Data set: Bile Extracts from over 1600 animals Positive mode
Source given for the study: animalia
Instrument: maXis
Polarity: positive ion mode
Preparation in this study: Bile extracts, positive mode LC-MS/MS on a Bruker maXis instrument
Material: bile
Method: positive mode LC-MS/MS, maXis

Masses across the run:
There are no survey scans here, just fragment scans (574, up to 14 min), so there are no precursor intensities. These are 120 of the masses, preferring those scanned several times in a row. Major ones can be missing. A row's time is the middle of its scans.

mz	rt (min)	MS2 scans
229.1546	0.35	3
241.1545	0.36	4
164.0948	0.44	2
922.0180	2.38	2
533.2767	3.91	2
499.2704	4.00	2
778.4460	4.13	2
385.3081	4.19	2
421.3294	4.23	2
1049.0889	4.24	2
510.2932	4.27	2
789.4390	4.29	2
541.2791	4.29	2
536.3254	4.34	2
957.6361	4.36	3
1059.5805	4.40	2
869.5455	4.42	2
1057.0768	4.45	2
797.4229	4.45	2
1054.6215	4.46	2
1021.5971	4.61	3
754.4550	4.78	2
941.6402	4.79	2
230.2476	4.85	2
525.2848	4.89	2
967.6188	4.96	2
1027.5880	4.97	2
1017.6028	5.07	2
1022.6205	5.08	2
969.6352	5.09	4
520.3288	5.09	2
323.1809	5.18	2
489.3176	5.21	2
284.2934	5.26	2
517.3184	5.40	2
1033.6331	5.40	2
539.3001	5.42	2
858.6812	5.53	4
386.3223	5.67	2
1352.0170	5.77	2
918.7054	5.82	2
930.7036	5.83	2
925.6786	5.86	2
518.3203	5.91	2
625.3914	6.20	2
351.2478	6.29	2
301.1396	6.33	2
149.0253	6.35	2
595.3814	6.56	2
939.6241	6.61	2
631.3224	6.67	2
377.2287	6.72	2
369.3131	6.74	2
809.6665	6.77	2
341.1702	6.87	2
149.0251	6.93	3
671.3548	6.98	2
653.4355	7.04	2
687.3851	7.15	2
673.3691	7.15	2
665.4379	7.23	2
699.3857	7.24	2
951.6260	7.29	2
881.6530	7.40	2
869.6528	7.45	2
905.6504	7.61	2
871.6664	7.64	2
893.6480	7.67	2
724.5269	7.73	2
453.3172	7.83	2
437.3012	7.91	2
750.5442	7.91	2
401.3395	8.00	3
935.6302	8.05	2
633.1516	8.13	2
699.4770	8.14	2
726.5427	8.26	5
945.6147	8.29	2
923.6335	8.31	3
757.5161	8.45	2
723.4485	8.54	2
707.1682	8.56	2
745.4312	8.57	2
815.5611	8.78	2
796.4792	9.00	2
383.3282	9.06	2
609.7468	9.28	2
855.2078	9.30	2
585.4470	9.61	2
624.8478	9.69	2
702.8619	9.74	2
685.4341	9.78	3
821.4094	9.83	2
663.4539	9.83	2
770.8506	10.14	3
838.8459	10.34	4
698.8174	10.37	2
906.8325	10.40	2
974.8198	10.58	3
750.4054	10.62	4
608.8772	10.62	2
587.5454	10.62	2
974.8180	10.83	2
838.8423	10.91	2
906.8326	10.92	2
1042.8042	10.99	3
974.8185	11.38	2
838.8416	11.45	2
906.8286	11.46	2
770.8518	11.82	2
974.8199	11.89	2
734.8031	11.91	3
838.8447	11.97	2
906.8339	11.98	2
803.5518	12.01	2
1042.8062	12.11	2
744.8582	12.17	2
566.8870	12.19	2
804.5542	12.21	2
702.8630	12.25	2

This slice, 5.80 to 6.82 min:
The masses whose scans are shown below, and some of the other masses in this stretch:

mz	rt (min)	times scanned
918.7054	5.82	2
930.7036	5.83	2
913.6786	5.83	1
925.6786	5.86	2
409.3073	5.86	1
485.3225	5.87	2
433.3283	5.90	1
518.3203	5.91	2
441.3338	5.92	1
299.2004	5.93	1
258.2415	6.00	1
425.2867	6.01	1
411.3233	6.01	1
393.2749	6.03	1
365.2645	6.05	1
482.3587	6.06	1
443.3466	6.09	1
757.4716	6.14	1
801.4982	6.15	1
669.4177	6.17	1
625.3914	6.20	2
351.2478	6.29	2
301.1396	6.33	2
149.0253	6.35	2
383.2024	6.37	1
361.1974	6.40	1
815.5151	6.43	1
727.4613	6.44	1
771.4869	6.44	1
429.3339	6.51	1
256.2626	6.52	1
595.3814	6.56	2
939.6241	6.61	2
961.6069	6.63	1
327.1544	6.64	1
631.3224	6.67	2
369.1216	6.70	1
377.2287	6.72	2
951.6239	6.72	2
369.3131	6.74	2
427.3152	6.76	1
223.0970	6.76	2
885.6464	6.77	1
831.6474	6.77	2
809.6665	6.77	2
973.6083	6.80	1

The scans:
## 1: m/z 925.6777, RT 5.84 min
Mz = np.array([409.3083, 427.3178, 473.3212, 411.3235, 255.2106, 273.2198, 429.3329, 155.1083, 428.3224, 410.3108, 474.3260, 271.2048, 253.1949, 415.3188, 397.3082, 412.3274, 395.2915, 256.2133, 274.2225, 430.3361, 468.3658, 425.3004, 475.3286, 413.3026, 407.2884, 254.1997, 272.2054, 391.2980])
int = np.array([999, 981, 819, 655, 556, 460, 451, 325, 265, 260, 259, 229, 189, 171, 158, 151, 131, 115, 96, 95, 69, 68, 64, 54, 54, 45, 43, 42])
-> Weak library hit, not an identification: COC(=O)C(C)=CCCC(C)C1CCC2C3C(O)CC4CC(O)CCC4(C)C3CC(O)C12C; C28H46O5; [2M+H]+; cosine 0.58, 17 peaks.

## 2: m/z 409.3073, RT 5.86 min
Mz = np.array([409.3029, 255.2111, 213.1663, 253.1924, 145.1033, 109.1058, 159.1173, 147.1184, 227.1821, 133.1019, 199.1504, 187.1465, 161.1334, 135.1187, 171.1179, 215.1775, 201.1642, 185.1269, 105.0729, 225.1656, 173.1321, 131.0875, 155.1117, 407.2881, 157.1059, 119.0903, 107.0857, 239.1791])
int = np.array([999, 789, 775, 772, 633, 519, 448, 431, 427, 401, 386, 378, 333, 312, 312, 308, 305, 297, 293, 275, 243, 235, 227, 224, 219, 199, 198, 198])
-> Low-mass fragments fit 159.1173 C12H15+, 133.1019 C10H13+, 107.0857 C8H11+.

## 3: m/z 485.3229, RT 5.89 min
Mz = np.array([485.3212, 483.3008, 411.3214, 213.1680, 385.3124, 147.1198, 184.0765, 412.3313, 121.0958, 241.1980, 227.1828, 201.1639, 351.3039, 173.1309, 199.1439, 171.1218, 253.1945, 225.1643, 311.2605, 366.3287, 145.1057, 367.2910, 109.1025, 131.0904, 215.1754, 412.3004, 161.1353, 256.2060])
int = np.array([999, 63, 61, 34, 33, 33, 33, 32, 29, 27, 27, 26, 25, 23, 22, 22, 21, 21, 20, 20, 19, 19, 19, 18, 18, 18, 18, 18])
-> Mass differences fit C2H2O3 to 411.3214. Low-mass fragments fit 121.0958 C4H13N2O2+, 109.1025 C8H13+.

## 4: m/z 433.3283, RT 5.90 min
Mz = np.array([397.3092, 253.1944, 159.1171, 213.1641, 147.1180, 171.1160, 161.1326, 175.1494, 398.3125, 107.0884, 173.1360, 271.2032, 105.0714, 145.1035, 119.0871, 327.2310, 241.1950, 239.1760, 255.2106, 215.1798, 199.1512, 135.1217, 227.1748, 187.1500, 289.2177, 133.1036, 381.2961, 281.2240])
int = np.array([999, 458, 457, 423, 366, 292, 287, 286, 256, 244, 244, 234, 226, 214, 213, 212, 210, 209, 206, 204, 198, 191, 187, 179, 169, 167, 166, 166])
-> The ion is C27H45O4+.

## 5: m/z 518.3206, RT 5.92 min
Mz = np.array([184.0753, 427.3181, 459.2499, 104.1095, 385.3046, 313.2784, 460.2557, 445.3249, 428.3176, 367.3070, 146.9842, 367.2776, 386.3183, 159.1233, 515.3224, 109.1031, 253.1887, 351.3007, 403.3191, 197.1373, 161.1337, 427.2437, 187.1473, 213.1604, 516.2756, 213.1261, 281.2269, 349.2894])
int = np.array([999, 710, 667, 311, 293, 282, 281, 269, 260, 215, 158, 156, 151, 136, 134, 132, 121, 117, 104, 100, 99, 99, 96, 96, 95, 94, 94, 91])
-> Ion formula probably C24H50NNaO7P+. Confidence 0.58. Likely class: Glycerophospholipids.
Peak formulas, by exact mass: 146.9842: C4H4O4P+; 161.1337: C12H17+; 184.0753: C12H10NO+; 187.1473: C14H19+; 281.2269: C21H29+; 351.3007: C19H44O3P+; 427.3181: C21H48O6P+; 459.2499: C21H41NaO7P+

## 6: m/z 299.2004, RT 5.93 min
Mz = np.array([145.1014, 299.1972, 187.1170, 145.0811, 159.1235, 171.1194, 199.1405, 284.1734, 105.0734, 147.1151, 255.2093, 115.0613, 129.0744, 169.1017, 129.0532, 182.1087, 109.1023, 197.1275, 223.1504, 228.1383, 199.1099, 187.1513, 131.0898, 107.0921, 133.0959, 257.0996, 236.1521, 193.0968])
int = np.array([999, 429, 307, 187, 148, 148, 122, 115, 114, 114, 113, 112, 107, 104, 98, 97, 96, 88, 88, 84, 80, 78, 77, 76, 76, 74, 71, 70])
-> Ion formula probably C20H27O2+.

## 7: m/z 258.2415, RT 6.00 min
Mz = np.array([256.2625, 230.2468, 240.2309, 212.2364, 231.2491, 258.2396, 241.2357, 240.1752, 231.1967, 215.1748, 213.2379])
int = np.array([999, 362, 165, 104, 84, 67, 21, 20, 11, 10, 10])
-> The ion is C15H32NO2+. Much of the strong signal is not assigned to this ion.

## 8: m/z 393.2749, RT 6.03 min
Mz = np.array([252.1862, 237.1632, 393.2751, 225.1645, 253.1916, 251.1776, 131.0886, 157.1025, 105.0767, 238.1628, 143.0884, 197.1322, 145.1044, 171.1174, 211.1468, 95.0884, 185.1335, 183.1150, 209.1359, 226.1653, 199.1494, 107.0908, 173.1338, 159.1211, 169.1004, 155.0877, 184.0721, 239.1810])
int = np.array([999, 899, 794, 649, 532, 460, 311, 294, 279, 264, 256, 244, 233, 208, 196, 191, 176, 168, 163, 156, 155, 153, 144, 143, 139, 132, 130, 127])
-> Ion formula probably C25H38NaO2+. Another ion of the same compound would help confirm this. Confidence 0.89.
Peak formulas, by exact mass: 169.1004: C13H13+; 171.1174: C13H15+; 173.1338: C13H17+; 185.1335: C14H17+; 197.1322: C15H17+; 199.1494: C15H19+; 225.1645: C17H21+; 239.1810: C18H23+; 393.2751: C25H38NaO2+ (precursor)

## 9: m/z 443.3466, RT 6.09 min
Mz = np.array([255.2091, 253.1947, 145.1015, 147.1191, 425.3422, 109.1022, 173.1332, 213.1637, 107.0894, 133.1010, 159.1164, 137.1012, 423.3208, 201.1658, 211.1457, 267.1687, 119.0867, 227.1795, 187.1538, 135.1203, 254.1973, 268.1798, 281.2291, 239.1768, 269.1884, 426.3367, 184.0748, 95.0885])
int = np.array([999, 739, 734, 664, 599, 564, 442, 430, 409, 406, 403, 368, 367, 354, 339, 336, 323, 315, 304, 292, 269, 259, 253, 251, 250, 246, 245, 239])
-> C29H47O3+; most likely C29H50O5 as [M+H-2H2O]+. No structure assigned. This scan alone may not settle the call. Confidence 0.78.
Peak formulas, by exact mass: 109.1022: C8H13+; 119.0867: C9H11+; 133.1010: C10H13+; 145.1015: C11H13+; 159.1164: C12H15+; 173.1332: C13H17+; 211.1457: C16H19+; 213.1637: C16H21+; 227.1795: C17H23+; 239.1768: C18H23+; 253.1947: C19H25+; 255.2091: C19H27+; 269.1884: C19H25O+; 425.3422: C29H45O2+

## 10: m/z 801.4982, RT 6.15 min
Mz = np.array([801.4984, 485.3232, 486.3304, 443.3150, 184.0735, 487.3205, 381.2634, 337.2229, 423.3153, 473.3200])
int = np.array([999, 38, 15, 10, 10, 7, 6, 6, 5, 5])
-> C40H74NaO14+; most likely C40H74O14 as [M+Na]+. No structure assigned. Another ion of the same compound would help confirm this. Confidence 0.76.
Peak formulas, by exact mass: 337.2229: C16H33O7+; 443.3150: C26H44NaO4+; 473.3200: C27H46NaO5+; 487.3205: C24H48NaO8+; 801.4984: C40H74NaO14+ (precursor)

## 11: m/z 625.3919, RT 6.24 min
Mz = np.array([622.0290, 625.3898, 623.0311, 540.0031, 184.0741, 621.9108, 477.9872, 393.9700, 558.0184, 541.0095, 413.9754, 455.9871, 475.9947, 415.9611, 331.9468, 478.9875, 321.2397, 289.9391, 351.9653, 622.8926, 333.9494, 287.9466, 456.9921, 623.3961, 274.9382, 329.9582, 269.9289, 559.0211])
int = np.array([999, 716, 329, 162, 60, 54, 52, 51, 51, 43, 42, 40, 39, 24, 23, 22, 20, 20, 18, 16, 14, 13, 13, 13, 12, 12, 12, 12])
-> Ion formula probably C30H59NO10P+. What was isolated is the M+1 isotope of that ion.

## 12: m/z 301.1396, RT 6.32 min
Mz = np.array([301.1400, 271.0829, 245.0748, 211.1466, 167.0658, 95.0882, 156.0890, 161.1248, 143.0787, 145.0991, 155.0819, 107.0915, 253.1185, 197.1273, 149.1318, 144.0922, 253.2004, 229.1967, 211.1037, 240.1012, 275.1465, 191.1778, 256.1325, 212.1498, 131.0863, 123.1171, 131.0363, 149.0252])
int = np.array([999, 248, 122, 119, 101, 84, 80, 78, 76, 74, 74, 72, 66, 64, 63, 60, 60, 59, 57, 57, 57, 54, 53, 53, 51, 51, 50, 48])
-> Ion formula probably C16H22NaO4+. This scan alone may not settle the call.

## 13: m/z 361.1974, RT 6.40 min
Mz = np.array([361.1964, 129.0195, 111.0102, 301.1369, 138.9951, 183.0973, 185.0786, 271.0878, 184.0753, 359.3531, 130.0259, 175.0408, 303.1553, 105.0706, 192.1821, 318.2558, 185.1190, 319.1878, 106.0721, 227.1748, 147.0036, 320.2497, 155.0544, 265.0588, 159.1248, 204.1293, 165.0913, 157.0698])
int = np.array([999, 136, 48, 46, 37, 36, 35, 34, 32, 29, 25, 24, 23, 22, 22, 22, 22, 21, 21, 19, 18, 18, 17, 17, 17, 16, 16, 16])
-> Mass differences fit C2H2O to 319.1878. Low-mass fragments fit 105.0706 C8H9+.

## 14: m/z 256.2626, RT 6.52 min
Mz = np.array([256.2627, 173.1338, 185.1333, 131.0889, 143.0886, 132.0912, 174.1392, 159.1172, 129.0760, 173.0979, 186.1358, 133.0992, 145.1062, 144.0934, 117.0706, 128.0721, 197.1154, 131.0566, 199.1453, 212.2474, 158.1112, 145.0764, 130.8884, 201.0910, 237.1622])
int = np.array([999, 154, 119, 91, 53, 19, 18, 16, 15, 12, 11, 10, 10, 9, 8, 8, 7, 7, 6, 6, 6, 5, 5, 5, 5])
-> Not annotated.

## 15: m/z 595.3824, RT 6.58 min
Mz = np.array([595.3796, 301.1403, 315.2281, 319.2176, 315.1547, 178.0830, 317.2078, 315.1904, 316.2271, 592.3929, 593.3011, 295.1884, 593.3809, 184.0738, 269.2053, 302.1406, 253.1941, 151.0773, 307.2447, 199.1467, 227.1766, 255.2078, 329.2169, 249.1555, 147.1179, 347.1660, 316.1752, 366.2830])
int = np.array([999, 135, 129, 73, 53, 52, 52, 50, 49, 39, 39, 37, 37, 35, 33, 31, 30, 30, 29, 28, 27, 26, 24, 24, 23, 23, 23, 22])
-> C31H56NaO9+; most likely C31H56O9 as [M+Na]+. No structure assigned. Another ion of the same compound would help confirm this. Confidence 0.71.
Peak formulas, by exact mass: 147.1179: C11H15+; 307.2447: C16H35O5+; 315.1904: C18H28NaO3+; 315.2281: C19H32NaO2+; 347.1660: C14H28NaO8+; 595.3796: C31H56NaO9+ (precursor)

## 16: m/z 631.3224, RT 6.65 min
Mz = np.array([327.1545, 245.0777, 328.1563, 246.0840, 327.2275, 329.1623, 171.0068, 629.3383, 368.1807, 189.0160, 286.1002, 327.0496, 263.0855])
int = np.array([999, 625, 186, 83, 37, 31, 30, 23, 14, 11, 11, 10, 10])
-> The ion is C36H48NaO8+. Confidence 0.98. Likely class: Benzene and substituted derivatives.
Peak formulas, by exact mass: 245.0777: C12H14NaO4+; 327.1545: C18H24NaO4+

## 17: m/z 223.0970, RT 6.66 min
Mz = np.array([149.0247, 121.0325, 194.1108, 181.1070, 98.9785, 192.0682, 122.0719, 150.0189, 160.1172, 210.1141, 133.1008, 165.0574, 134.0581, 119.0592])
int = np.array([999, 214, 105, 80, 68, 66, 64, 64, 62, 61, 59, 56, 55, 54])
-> Ion formula probably C12H15O4+.

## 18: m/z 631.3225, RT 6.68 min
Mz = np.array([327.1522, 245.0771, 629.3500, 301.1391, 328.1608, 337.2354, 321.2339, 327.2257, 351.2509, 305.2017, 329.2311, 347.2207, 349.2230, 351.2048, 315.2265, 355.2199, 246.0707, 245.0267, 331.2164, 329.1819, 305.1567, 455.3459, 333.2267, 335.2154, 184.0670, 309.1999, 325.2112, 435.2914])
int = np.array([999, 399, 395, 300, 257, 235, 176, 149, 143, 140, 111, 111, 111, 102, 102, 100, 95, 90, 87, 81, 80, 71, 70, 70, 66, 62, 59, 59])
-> The ion is C36H48NaO8+. This scan alone may not settle the call. Confidence 0.96.
Peak formulas, by exact mass: 245.0771: C12H14NaO4+; 301.1391: C16H22NaO4+; 315.2265: C19H32NaO2+; 325.2112: C20H30NaO2+; 327.2257: C20H32NaO2+; 333.2267: C17H33O6+; 349.2230: C17H33O7+

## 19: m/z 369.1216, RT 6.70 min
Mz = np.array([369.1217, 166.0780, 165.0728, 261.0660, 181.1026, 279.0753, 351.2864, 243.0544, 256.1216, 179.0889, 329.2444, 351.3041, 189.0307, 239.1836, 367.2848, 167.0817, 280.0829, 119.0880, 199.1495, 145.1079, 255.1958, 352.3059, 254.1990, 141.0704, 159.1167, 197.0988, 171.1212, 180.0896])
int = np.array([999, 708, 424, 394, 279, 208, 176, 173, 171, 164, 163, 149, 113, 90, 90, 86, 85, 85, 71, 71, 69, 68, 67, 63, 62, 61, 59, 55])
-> [M+H]+ of C21H21O4P; probably Tri-o-tolyl phosphate, Cc1ccccc1OP(=O)(Oc1ccccc1C)Oc1ccccc1C or a near isomer. Confidence 0.84. Likely class: Organic phosphoric acids and derivatives.
Peak formulas, by exact mass: 141.0704: C11H9+; 159.1167: C12H15+; 181.1026: C14H13+; 189.0307: C7H10O4P+; 199.1495: C15H19+; 261.0660: C14H14O3P+; 279.0753: C14H16O4P+; 369.1217: C21H22O4P+ (precursor)
Possible structures for C21H21O4P [M+H]+ (probability): 0.36 Tri-o-tolyl phosphate, Cc1ccccc1OP(=O)(Oc1ccccc1C)Oc1ccccc1C; 0.09 Tris(4-methylphenyl) phosphate, Cc1ccc(OP(=O)(Oc2ccc(C)cc2)Oc2ccc(C)cc2)cc1; 0.09 Tri-m-Tolyl Phosphate, Cc1cccc(OP(=O)(Oc2cccc(C)c2)Oc2cccc(C)c2)c1; 0.05 Cc1ccc(OP(=O)(Oc2cccc(C)c2)Oc2cccc(C)c2)cc1; 0.41 none of these

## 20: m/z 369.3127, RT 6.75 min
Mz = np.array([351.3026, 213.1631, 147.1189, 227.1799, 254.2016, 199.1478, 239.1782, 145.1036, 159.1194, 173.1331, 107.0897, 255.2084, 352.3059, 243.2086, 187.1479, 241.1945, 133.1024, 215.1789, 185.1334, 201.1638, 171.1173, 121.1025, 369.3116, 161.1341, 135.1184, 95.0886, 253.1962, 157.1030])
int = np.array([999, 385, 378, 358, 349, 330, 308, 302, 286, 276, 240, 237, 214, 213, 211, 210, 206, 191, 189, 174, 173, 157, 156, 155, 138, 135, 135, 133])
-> The ion is C26H41O+. Confidence 1.00. Likely class: Steroids and steroid derivatives.
Peak formulas, by exact mass: 121.1025: C9H13+; 133.1024: C10H13+; 171.1173: C13H15+; 173.1331: C13H17+; 185.1334: C14H17+; 187.1479: C14H19+; 199.1478: C15H19+; 201.1638: C15H21+; 213.1631: C16H21+; 215.1789: C16H23+; 227.1799: C17H23+; 239.1782: C18H23+; 241.1945: C18H25+; 243.2086: C18H27+; 253.1962: C19H25+; 255.2084: C19H27+; 351.3026: C26H39+; 369.3116: C26H41O+ (precursor)

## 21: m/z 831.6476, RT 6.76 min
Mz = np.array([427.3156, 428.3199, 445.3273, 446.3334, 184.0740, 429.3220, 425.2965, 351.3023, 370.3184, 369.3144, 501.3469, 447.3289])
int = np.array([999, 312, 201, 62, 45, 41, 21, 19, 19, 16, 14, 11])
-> Ion formula probably C52H88NaO6+. Confidence 0.72.
Peak formulas, by exact mass: 427.3156: C26H44NaO3+

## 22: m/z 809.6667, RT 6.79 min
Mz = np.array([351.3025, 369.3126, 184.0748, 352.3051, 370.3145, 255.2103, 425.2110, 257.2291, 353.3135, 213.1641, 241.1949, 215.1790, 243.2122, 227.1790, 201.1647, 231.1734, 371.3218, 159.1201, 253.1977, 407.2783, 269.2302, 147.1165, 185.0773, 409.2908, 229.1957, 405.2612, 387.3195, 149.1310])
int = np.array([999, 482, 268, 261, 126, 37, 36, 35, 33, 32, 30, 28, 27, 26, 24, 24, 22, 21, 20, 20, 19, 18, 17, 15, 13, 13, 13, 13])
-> Ion formula probably C52H89O6+. Confidence 0.89. Likely class: Steroids and steroid derivatives.
Peak formulas, by exact mass: 351.3025: C26H39+; 369.3126: C26H41O+
Possible structures for C26H44O3 [2M+H]+ (probability): 0.18 CC(=O)C(C)CC(C)C1CCC2C3C(O)CC4CC(O)CCC4(C)C3CCC12C; 0.04 COC1CCC2(C)C(C1)CC(O)C1C2CCC2(C)C(C(C)CCC(C)=O)CCC12; 0.04 CCC(=O)CCC(C)C1CCC2C3CC(O)C4CC(O)CCC4(C)C3CCC12C (in silico); 0.74 none of these

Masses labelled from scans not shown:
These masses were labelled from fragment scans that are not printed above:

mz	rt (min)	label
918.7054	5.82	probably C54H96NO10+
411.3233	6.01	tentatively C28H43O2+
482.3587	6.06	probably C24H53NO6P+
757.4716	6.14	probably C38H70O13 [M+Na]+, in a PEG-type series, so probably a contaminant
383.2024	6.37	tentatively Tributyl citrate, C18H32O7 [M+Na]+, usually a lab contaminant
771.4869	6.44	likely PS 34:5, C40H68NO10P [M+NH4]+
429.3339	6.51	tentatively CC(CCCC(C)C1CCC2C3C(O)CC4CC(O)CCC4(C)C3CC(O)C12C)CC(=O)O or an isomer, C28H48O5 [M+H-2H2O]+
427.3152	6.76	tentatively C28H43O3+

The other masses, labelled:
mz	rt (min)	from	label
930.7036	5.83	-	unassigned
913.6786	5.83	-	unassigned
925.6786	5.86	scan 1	unassigned
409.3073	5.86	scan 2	unassigned
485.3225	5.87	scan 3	unassigned
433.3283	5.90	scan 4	probably C27H45O4+
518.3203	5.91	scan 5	tentatively C24H50NNaO7P+
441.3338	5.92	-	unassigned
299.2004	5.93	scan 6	tentatively C20H27O2+
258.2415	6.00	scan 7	probably C15H32NO2+ (the spectrum may be mixed)
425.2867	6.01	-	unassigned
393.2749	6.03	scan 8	tentatively C25H38NaO2+
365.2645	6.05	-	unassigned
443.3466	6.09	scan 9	probably C29H50O5 [M+H-2H2O]+
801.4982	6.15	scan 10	probably C40H74O14 [M+Na]+, in a PEG-type series, so probably a contaminant
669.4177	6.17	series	likely an ethoxylated polymer, one of a series 44.026 Da apart in neutral mass
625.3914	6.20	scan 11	perhaps an isotope peak of C30H59NO10P+, in a PEG-type series, so probably a contaminant
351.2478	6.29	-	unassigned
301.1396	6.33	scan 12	tentatively C16H22NaO4+
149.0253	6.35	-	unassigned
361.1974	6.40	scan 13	unassigned
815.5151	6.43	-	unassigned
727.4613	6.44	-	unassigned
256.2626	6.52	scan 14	unassigned
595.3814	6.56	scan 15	probably C31H56O9 [M+Na]+
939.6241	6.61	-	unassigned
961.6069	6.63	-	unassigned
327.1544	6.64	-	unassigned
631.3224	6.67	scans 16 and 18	C36H48NaO8+
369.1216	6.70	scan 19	likely Tri-o-tolyl phosphate or an isomer, C21H21O4P [M+H]+, usually a lab contaminant
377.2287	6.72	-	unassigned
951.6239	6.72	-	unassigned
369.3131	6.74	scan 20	C26H41O+
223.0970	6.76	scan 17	tentatively C12H15O4+
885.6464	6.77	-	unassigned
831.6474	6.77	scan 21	tentatively C52H88NaO6+
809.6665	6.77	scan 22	tentatively C52H89O6+
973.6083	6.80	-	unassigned